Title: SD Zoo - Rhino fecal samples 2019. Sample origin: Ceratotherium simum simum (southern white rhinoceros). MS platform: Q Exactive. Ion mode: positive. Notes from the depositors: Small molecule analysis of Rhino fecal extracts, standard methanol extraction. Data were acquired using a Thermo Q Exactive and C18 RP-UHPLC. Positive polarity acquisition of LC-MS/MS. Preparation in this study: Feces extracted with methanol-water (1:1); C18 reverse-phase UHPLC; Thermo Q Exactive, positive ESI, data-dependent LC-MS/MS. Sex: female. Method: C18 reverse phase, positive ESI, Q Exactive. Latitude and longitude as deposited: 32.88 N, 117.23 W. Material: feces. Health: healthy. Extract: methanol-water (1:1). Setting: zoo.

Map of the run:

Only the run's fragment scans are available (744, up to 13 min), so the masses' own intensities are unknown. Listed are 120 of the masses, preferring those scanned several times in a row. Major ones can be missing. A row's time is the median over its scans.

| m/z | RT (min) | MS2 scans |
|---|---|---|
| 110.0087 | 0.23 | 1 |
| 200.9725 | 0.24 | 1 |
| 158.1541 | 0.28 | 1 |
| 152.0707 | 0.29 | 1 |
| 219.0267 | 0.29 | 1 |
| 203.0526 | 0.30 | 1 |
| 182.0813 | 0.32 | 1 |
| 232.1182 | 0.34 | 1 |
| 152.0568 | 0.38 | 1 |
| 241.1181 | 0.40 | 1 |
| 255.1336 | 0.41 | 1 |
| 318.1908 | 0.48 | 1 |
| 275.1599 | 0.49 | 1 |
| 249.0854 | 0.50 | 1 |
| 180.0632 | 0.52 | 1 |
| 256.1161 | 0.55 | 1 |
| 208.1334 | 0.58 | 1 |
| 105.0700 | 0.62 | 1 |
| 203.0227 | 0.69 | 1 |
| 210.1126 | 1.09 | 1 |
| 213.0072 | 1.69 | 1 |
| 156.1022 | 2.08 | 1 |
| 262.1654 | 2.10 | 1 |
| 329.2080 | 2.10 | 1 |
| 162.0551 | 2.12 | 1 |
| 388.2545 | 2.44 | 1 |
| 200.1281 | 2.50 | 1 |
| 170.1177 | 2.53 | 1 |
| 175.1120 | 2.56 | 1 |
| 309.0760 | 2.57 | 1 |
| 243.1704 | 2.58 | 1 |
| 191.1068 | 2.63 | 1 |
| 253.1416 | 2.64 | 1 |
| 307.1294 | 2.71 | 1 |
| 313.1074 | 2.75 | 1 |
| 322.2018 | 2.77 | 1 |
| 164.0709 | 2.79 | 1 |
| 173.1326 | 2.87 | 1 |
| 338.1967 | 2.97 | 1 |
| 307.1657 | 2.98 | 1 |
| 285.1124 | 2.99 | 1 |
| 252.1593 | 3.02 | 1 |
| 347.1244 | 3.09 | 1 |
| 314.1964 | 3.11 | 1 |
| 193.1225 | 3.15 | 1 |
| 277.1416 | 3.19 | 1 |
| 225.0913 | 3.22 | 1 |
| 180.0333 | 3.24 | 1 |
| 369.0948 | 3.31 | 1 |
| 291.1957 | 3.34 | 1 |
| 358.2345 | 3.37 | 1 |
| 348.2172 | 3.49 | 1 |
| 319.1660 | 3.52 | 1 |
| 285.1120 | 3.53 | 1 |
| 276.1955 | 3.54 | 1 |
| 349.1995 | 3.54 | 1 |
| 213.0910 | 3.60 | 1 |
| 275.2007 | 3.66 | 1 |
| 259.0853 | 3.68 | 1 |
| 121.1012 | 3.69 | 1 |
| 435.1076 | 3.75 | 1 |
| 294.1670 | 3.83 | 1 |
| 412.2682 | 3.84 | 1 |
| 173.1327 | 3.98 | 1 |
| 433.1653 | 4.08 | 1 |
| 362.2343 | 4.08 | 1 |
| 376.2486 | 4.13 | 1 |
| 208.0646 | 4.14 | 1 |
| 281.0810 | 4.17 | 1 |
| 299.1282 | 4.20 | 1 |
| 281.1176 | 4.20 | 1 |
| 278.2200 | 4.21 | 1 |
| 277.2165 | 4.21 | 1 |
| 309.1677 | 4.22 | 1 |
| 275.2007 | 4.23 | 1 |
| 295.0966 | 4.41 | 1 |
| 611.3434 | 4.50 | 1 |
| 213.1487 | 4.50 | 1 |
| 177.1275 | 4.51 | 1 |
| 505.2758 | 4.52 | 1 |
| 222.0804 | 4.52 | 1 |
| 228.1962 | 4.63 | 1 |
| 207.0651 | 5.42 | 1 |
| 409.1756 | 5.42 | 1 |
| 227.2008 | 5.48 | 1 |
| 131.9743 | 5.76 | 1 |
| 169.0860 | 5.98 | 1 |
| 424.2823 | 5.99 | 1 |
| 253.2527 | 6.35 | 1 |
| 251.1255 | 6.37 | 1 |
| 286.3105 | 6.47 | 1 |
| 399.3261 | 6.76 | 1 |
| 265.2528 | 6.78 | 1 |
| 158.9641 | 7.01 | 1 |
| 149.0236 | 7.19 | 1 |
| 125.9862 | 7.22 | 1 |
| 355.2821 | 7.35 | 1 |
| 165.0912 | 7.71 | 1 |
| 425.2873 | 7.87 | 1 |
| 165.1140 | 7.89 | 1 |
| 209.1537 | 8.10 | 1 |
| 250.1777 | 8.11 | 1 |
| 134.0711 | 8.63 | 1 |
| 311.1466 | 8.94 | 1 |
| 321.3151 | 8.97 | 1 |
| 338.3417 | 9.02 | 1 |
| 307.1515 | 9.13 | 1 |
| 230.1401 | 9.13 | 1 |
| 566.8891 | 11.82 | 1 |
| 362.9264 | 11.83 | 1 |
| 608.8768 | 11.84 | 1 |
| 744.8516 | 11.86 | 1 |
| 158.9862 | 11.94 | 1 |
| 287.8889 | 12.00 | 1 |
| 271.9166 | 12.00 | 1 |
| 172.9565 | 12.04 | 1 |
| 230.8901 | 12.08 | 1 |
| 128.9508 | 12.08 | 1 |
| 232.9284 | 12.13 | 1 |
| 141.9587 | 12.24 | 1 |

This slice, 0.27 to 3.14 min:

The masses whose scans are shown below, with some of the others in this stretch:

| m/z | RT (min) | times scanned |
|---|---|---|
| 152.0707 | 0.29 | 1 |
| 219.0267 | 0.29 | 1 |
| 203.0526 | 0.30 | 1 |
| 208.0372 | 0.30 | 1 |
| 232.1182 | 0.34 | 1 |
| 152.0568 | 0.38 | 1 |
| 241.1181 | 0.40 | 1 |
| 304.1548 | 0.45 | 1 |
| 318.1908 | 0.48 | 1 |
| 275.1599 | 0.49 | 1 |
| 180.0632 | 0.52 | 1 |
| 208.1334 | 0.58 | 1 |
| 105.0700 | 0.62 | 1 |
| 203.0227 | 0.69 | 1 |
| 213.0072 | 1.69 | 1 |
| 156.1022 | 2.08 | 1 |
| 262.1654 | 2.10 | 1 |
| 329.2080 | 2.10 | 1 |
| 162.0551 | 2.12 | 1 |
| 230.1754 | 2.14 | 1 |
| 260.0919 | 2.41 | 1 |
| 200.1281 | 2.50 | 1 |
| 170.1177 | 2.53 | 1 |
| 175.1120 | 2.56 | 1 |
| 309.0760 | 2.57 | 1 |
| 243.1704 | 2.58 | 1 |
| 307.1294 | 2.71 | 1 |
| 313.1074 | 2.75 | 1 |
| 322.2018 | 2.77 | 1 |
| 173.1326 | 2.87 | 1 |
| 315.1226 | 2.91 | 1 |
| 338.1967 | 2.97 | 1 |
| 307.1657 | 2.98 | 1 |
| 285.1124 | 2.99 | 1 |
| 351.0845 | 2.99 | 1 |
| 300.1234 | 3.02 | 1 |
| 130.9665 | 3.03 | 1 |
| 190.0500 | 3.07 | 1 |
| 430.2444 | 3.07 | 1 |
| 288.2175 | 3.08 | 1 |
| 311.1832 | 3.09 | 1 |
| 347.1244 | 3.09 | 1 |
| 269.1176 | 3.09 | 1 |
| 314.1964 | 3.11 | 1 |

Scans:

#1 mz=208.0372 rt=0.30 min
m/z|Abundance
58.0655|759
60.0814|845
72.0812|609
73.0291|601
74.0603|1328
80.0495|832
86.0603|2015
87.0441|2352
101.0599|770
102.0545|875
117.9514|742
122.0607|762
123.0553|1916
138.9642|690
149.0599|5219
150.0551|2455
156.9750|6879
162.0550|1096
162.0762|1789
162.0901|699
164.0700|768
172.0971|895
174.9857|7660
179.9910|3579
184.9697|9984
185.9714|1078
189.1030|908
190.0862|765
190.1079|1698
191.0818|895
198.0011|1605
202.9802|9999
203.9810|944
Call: The ion is C8H11KNO3+. Another ion of the same compound would help confirm this. Some main peaks are unassigned, so the spectrum may be mixed.

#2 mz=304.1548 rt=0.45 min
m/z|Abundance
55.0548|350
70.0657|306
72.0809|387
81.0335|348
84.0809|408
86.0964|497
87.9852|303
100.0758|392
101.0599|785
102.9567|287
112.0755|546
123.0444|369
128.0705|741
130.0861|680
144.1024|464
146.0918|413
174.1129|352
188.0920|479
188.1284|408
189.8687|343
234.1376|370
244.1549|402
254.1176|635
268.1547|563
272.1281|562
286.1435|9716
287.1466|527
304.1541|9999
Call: C17H22NO4+; most likely C17H21NO4 as [M+H]+. No structure assigned.
Peak assignments: m/z 84.0809 C5H10N+ | m/z 86.0964 C5H12N+ | m/z 100.0758 C5H10NO+ | m/z 101.0599 C5H9O2+ | m/z 112.0755 C6H10NO+ loss of C11H12O3 | m/z 128.0705 C6H10NO2+ loss of C11H12O2 | m/z 130.0861 C6H12NO2+ loss of C11H10O2 | m/z 144.1024 C7H14NO2+ loss of C10H8O2 | m/z 188.0920 C8H14NO4+ loss of C9H8 | m/z 188.1284 C9H18NO3+ loss of C8H4O | m/z 254.1176 C16H16NO2+ | m/z 272.1281 C16H18NO3+ loss of CH4O | m/z 286.1435 C17H20NO3+ loss of H2O | m/z 304.1541 precursor
Ranked candidates for C17H21NO4 [M+H]+: 25% Hydromorphinol, CN1CCC23c4c5ccc(O)c4OC2C(O)CCC3(O)C1C5 | 10% nor-6-Oxycodol, COc1ccc2c3c1OC1C(O)CCC4(O)C(C2)NCCC314 | 3% COc1cc2c(cc1O)C13C=CC(OC)CC1N(CC3)C2O (in silico) | 3% COC1CCC23CC(O)N(Cc4cc5c(cc42)OCO5)C3C1 (in silico) | 59% something else

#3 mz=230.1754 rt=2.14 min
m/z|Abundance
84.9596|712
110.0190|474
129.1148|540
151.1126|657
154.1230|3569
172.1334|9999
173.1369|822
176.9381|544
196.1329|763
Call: C12H24NO3+; most likely C12H23NO3 as [M+H]+. No structure assigned.
Peak assignments: m/z 151.1126 C10H15O+ | m/z 154.1230 C9H16NO+ loss of C3H8O2 | m/z 172.1334 C9H18NO2+ loss of C3H6O | m/z 196.1329 C11H18NO2+

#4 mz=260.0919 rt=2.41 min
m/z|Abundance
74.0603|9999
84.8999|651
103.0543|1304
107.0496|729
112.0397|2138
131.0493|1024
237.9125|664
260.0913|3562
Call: The ion is C14H14NO4+.
Peak assignments: m/z 74.0603 C3H8NO+ loss of C11H6O3 | m/z 103.0543 C8H7+ loss of C6H7NO4 | m/z 107.0496 C7H7O+ loss of C7H7NO3 | m/z 112.0397 C5H6NO2+ loss of C9H8O2 | m/z 131.0493 C9H7O+ loss of C5H7NO3 | m/z 260.0913 precursor

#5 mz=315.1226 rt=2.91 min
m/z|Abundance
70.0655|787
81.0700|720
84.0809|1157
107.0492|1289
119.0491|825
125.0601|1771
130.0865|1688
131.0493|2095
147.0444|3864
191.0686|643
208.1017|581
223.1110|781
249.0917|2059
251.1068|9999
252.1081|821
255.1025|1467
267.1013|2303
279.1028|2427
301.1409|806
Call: Best formula C18H18O5 as [M+H]+; not identified further.
Peak assignments: m/z 81.0700 C6H9+ | m/z 107.0492 C7H7O+ | m/z 119.0491 C8H7O+ loss of C10H12O4 | m/z 125.0601 C7H9O2+ loss of C11H10O3 | m/z 131.0493 C9H7O+ loss of C9H12O4 | m/z 147.0444 C9H7O2+ loss of C9H12O3 | m/z 249.0917 C17H13O2+ | m/z 251.1068 C17H15O2+ loss of CH2O2 + H2O | m/z 255.1025 C16H15O3+ loss of C2H4O2 | m/z 267.1013 C17H15O3+ loss of CH4O2 | m/z 279.1028 C18H15O3+ loss of 2 H2O

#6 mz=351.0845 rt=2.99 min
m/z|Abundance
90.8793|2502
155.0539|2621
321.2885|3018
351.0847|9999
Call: Best ion formula, uncertain: C18H16NaO6+. A better scan would help confirm this.

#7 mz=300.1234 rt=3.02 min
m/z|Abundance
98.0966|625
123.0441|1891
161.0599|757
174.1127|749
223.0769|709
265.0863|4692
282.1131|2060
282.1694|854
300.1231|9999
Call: The ion is C17H18NO4+.
Peak assignments: m/z 98.0966 C6H12N+ | m/z 123.0441 C7H7O2+ loss of C10H11NO2 | m/z 161.0599 C10H9O2+ loss of C7H9NO2 | m/z 265.0863 C17H13O3+ loss of H2O + NH3 | m/z 282.1131 C17H16NO3+ loss of H2O | m/z 300.1231 precursor

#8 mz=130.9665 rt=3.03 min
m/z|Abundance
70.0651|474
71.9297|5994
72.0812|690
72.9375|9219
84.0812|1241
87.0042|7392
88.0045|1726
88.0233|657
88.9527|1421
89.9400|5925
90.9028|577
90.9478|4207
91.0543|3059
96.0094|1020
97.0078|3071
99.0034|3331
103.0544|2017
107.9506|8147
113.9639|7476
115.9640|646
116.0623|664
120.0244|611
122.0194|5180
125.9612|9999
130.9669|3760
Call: Likely iron adduct ion: FeC2H5NO2+.

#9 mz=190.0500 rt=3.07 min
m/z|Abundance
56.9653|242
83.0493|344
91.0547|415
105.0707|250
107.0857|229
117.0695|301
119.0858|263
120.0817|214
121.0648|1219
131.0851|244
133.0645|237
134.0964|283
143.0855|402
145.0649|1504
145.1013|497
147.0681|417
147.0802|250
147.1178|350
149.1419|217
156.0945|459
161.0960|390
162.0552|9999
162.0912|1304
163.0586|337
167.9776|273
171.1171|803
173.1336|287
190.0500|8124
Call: C10H8NO3+; most likely C10H7NO3 as [M+H]+. No structure assigned. A better scan would help confirm this.
Peak assignments: m/z 91.0547 C7H7+ loss of C3HNO3 | m/z 162.0552 C9H8NO2+ loss of CO | m/z 190.0500 precursor
Ranked candidates for C10H7NO3 [M+H]+: 32% Kynurenic acid, O=C(O)c1cc(=O)c2ccccc2[nH]1 | 5% 8-hydroxy-2-quinolinecarboxylic acid, O=C(O)c1ccc2cccc(O)c2n1 | 3% oxepino[4,5-b]pyridine-3-carboxylic acid, O=C(O)c1cnc2c(c1)C=COC=C2 | 60% something else

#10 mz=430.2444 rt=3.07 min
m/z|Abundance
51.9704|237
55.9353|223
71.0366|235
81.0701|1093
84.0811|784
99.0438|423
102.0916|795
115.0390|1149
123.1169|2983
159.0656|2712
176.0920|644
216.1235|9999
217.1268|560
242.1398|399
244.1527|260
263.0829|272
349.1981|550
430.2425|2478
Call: [M+H]+ of C21H35NO8, probably COC(=O)CCC(=O)OCCN1C(C)(C)CC(OC(=O)CCC(=O)OC)CC1(C)C.
Peak assignments: m/z 81.0701 C6H9+ | m/z 84.0811 C5H10N+ tetrahydropyridinium (piperidine type) | m/z 99.0438 C5H7O2+ | m/z 102.0916 C5H12NO+ | m/z 115.0390 C5H7O3+ (*C(=O)CCC(=O)OC) | m/z 123.1169 C9H15+ | m/z 159.0656 C7H11O4+ (*CCOC(=O)CCC(=O)OC) | m/z 176.0920 C7H14NO4+ | m/z 216.1235 C10H18NO4+ | m/z 430.2425 precursor
Ranked candidates for C21H35NO8 [M+H]+: 78% COC(=O)CCC(=O)OCCN1C(C)(C)CC(OC(=O)CCC(=O)OC)CC1(C)C | 22% something else

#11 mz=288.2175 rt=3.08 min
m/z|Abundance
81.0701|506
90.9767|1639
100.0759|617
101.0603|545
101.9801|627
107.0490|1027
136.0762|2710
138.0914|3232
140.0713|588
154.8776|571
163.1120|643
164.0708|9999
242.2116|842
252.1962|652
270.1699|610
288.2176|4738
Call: Best ion formula, uncertain: C15H30NO4+.

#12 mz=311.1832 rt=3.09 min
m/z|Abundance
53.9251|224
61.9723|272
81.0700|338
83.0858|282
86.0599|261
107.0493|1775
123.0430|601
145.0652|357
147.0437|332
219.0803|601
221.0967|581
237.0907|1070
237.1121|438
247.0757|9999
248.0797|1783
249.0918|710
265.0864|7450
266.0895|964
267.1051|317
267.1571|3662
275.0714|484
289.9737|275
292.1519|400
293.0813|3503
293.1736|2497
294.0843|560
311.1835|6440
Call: Best ion formula, uncertain: C15H28NaO5+. A better scan would help confirm this. Some main peaks are unassigned, so the spectrum may be mixed.

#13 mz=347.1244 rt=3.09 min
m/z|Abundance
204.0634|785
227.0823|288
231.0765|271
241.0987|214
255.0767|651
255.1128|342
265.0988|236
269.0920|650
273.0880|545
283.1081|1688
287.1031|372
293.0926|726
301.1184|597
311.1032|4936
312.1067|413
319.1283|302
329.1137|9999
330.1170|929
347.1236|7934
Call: C17H19N2O6+; most likely C17H18N2O6 as [M+H]+. No structure assigned.
Peak assignments: m/z 255.0767 C14H11N2O3+ loss of C3H8O3 | m/z 269.0920 C15H13N2O3+ loss of C2H6O3 | m/z 273.0880 C14H13N2O4+ loss of C3H6O2 | m/z 283.1081 C16H15N2O3+ loss of CH2O2 + H2O | m/z 293.0926 C17H13N2O3+ loss of 3 H2O | m/z 301.1184 C16H17N2O4+ loss of CH2O2 | m/z 311.1032 C17H15N2O4+ loss of 2 H2O | m/z 329.1137 C17H17N2O5+ loss of H2O | m/z 347.1236 precursor
Ranked candidates for C17H18N2O6 [M+H]+: 21% O=Cc1cc(CCC(=O)O)c(Cc2[nH]c(C=O)cc2CCC(=O)O)[nH]1 | 79% something else

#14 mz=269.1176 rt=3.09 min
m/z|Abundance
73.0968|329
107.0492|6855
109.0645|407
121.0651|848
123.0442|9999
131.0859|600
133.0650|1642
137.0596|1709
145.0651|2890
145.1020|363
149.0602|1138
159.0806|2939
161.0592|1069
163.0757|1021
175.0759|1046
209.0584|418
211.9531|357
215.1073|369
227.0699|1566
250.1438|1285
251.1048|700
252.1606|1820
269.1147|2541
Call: The ion is C17H17O3+.
Peak assignments: m/z 107.0492 C7H7O+ loss of C10H10O2 | m/z 109.0645 C7H9O+ loss of C10H8O2 | m/z 121.0651 C8H9O+ loss of C9H8O2 | m/z 123.0442 C7H7O2+ loss of C10H10O | m/z 131.0859 C10H11+ loss of C7H6O3 | m/z 133.0650 C9H9O+ loss of C8H8O2 | m/z 137.0596 C8H9O2+ loss of C9H8O | m/z 145.0651 C10H9O+ loss of C7H8O2 | m/z 149.0602 C9H9O2+ loss of C8H8O | m/z 159.0806 C11H11O+ loss of C6H6O2 | m/z 161.0592 C10H9O2+ loss of C7H8O | m/z 163.0757 C10H11O2+ loss of C7H6O | m/z 175.0759 C11H11O2+ loss of C6H6O | m/z 227.0699 C14H11O3+ loss of C3H6 | m/z 269.1147 precursor

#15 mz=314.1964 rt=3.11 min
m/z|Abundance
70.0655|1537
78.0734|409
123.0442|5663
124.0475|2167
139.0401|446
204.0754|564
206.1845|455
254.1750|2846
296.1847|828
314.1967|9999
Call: Best ion formula, uncertain: C16H28NO5+. A better scan would help confirm this.
Peak assignments: m/z 70.0655 C4H8N+ | m/z 123.0442 C7H7O2+ loss of C9H21NO3 | m/z 139.0401 C7H7O3+ loss of C9H21NO2 | m/z 254.1750 C14H24NO3+ loss of C2H4O2 | m/z 314.1967 precursor

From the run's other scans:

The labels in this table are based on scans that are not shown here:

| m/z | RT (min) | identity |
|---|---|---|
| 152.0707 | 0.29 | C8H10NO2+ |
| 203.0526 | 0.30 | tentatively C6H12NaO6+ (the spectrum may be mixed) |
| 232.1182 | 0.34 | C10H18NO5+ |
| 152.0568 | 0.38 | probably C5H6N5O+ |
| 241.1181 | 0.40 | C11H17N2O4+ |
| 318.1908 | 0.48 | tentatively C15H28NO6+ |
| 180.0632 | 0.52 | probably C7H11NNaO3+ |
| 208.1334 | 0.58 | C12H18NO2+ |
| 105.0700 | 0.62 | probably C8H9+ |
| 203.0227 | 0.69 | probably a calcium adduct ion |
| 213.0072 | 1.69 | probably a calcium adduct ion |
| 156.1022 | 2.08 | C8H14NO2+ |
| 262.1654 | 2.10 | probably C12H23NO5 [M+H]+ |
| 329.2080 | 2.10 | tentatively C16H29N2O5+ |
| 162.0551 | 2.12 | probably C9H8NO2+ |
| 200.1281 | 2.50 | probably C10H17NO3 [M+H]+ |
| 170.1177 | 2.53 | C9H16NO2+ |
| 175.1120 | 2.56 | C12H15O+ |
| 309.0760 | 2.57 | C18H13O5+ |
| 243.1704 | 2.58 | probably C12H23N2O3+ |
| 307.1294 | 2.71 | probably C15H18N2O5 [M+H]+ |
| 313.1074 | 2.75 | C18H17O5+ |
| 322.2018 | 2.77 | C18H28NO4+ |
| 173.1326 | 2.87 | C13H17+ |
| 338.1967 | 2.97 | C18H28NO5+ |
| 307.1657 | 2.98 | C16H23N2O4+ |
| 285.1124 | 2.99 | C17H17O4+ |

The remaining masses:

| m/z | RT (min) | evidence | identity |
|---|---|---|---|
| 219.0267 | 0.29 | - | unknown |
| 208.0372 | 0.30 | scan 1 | probably C8H11KNO3+ (the spectrum may be mixed) |
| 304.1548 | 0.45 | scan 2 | probably C17H21NO4 [M+H]+ |
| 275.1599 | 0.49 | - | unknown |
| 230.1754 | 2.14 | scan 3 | probably C12H23NO3 [M+H]+ |
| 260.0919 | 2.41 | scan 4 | C14H14NO4+ |
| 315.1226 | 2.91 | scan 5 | probably C18H18O5 [M+H]+ |
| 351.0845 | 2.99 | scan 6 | tentatively C18H16NaO6+ |
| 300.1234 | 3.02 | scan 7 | C17H18NO4+ |
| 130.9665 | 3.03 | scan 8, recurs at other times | probably an iron adduct ion (perhaps background, or a peak's tail) |
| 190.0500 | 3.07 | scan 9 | probably C10H7NO3 [M+H]+ |
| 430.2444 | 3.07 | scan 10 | likely COC(=O)CCC(=O)OCCN1C(C)(C)CC(OC(=O)CCC(=O)OC)CC1(C)C, C21H35NO8 [M+H]+, usually a lab contaminant |
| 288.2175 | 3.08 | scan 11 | tentatively C15H30NO4+ |
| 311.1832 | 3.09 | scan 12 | tentatively C15H28NaO5+ (the spectrum may be mixed) |
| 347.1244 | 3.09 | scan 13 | probably C17H18N2O6 [M+H]+ |
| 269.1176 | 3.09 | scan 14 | C17H17O3+ |
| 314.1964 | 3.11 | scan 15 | tentatively C16H28NO5+ |